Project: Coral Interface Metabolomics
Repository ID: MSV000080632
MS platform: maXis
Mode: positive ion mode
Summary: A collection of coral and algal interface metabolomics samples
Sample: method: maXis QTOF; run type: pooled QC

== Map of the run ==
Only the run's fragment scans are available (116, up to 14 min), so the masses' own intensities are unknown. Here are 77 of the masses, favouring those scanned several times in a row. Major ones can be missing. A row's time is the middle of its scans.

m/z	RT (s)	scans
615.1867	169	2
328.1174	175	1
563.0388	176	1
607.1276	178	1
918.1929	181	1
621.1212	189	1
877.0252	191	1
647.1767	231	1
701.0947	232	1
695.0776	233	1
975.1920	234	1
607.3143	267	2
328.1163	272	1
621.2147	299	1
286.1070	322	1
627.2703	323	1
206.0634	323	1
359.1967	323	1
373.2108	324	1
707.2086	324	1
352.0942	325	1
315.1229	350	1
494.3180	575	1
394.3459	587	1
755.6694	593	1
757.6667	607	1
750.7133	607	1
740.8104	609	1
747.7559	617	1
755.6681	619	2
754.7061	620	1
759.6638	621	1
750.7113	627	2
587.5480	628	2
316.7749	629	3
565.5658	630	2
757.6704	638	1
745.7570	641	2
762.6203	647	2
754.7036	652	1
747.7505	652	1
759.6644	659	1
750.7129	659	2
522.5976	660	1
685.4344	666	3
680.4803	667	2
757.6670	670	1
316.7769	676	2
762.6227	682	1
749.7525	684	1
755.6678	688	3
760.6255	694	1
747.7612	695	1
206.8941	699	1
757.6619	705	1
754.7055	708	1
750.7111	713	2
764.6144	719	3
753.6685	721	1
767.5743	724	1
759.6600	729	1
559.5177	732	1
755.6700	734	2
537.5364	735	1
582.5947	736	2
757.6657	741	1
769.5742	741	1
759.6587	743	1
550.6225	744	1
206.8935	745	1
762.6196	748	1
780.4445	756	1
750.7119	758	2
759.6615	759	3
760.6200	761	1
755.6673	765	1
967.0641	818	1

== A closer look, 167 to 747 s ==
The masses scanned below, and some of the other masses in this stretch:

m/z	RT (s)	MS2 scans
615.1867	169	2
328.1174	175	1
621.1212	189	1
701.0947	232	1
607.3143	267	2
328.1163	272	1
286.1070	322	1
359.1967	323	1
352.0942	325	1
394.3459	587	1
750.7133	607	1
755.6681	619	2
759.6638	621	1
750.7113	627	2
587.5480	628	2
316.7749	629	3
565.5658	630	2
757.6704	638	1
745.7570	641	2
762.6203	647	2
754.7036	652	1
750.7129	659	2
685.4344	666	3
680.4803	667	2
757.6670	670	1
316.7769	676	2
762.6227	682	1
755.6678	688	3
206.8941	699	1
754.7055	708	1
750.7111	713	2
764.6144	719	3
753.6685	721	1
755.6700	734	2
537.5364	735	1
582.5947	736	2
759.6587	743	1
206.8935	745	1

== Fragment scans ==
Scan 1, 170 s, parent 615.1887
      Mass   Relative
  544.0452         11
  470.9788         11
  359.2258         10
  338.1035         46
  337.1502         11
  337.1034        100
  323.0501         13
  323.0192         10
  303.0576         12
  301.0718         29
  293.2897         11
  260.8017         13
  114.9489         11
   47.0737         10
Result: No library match. No formula scored well.

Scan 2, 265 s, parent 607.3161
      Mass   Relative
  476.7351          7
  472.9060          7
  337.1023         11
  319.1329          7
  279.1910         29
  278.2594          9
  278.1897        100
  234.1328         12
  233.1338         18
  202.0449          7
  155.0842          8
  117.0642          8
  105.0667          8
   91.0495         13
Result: Tentative composition C38H43N2O5+. (p = 0.58).
Fragment ions:
91.0495 = C2H7N2O2+
105.0667 = C3H9N2O2+
234.1328 = C10H20NO5+
278.1897 = C20H24N+
319.1329 = C21H19O3+

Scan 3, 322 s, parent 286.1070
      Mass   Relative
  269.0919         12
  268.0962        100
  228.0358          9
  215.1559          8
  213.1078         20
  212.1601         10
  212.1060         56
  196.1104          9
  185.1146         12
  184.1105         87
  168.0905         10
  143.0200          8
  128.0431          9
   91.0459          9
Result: C16H16NO4+; most likely C16H15NO4 as [M+H]+. No structure assigned. (p = 0.96). Class: Coumarins and derivatives.
Candidates for C16H15NO4 [M+H]+, with the chance of each:
Coumarin 343, O=C(O)c1cc2cc3c4c(c2oc1=O)CCCN4CCC3 49%
not listed 51%
Fragment ions:
212.1060 = C14H14NO+ (C2H2O3 lost)
268.0962 = C16H14NO3+ (H2O lost)

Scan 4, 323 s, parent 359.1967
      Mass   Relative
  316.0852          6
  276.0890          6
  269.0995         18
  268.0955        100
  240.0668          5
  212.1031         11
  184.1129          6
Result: Tentative composition C20H27N2O4+. Much of the strong signal is not assigned to this ion.

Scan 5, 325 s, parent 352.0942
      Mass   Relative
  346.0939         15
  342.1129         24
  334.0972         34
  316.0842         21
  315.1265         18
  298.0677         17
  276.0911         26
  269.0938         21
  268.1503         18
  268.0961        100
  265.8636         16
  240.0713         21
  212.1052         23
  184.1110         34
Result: Tentatively Coumarin 314, CCOC(=O)c1cc2cc3c4c(c2oc1=O)CCCN4CCC3 (C18H19NO4, [M+K]+). Much of the strong signal is not assigned to this ion.

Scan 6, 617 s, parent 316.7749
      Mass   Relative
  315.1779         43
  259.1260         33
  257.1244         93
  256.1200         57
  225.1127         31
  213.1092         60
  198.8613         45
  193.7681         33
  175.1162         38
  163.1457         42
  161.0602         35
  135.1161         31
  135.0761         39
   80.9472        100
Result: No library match. No formula scored well.

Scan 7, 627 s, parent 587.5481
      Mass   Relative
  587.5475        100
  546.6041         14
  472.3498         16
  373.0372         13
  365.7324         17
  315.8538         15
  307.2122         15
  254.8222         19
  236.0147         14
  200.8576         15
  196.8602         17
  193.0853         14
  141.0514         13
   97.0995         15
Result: Tentative composition C36H72N2NaO2+. This ion alone may not settle the call. Much of the strong signal is not assigned to this ion.

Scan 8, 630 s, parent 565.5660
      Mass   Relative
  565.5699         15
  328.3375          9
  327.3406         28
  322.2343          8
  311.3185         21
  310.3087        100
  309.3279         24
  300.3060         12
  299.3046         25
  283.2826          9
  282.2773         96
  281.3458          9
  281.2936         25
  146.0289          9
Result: Ion formula C36H73N2O2+; adduct and structure open. A better scan would help confirm this.

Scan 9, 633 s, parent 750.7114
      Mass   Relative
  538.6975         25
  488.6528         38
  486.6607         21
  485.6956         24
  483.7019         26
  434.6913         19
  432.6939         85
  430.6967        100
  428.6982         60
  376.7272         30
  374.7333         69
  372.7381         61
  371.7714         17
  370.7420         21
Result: Tentative composition C51H92NO2+. Much of the strong signal is not assigned to this ion.

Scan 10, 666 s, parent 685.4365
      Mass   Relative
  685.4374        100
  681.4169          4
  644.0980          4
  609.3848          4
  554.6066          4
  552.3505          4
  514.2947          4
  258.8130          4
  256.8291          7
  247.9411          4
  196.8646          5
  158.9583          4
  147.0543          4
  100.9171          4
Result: Ion formula C42H63NaO4P+; adduct and structure open. This ion alone may not settle the call.

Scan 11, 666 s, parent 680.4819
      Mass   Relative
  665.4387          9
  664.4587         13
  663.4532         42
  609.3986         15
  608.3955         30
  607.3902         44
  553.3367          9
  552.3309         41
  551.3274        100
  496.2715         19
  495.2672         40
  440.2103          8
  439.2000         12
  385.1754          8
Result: Likely Tris(2,4-di-tert-butylphenyl)phosphate, CC(C)(C)c1ccc(OP(=O)(Oc2ccc(C(C)(C)C)cc2C(C)(C)C)Oc2ccc(C(C)(C)C)cc2C(C)(C)C)c(C(C)(C)C)c1 (C42H63O4P, [M+NH4]+). (p = 0.75). Class: Organic phosphoric acids and derivatives. A better scan would help confirm this.
Candidates for C42H63O4P [M+NH4]+, with the chance of each:
Tris(2,4-di-tert-butylphenyl)phosphate, CC(C)(C)c1ccc(OP(=O)(Oc2ccc(C(C)(C)C)cc2C(C)(C)C)Oc2ccc(C(C)(C)C)cc2C(C)(C)C)c(C(C)(C)C)c1 75%
not listed 25%
Fragment ions:
495.2672 = C30H40O4P+
551.3274 = C34H48O4P+
607.3902 = C38H56O4P+ (C4H11N lost)
663.4532 = C42H64O4P+ (NH3 lost)

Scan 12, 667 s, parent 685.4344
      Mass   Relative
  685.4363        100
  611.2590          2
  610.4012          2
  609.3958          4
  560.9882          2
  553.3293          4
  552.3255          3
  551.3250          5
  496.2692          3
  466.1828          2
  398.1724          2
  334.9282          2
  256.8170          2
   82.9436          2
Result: Comes out with scan 11, and the two masses fit one molecule, C42H63O4P, as [M+NH4]+ there and [M+Na]+ here. That would make the ion C42H63NaO4P+.

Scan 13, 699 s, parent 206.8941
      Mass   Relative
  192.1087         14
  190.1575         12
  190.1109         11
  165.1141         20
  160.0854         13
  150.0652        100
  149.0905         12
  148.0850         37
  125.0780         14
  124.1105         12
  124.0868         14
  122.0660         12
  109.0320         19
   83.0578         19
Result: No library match. No formula scored well.

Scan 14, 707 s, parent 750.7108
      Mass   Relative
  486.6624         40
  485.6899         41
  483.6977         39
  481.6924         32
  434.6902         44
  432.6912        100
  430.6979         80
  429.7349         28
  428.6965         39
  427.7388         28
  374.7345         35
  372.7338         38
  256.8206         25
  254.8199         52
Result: Tentative composition C51H92NO2+. Much of the strong signal is not assigned to this ion.

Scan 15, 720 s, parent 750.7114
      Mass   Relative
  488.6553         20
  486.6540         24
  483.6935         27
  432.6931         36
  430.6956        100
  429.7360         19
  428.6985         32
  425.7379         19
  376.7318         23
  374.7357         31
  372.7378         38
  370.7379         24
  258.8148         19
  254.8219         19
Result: Tentative composition C51H92NO2+. Much of the strong signal is not assigned to this ion.

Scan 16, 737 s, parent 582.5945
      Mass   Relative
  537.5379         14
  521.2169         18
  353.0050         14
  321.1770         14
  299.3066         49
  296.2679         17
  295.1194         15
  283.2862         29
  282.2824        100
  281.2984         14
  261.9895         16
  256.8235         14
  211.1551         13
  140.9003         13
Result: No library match. No formula scored well. Mass differences fit C2H7N to 537.5379.

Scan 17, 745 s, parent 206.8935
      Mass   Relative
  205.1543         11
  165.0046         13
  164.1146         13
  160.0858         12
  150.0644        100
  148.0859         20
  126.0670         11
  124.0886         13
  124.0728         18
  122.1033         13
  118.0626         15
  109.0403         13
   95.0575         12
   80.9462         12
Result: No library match. No formula scored well.

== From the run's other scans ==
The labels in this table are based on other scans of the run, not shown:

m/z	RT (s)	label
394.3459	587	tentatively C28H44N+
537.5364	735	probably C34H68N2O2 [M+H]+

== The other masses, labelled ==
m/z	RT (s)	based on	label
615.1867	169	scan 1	not assigned
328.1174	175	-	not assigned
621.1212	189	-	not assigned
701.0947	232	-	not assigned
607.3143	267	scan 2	tentatively C38H43N2O5+
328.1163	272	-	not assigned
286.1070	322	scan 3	probably C16H15NO4 [M+H]+
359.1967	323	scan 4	tentatively C20H27N2O4+ (the spectrum may be mixed)
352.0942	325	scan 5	tentatively Coumarin 314, C18H19NO4 [M+K]+ (the spectrum may be mixed), usually a lab contaminant
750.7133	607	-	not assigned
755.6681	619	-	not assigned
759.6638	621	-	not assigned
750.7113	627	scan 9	tentatively C51H92NO2+ (the spectrum may be mixed)
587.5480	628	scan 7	tentatively C36H72N2NaO2+ (the spectrum may be mixed)
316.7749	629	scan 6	not assigned
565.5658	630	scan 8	probably C36H73N2O2+
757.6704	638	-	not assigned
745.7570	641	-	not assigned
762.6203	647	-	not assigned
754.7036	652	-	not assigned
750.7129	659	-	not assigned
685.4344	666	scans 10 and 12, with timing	probably [M+Na]+ of the molecule that gives 680.4803 (likely Tris(2,4-di-tert-butylphenyl)phosphate), usually a lab contaminant
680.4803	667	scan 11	likely Tris(2,4-di-tert-butylphenyl)phosphate, C42H63O4P [M+NH4]+, usually a lab contaminant
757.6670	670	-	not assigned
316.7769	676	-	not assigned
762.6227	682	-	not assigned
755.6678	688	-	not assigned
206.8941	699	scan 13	not assigned
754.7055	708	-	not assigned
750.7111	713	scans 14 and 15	tentatively C51H92NO2+ (the spectrum may be mixed)
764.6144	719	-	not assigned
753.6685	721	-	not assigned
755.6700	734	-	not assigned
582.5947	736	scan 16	not assigned
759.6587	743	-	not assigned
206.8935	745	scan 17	not assigned

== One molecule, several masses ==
- At 667 s, 2 masses probably come from one molecule, likely Tris(2,4-di-tert-butylphenyl)phosphate (C42H63O4P), usually a lab contaminant: 680.4803 [M+NH4]+ and 685.4344 [M+Na]+.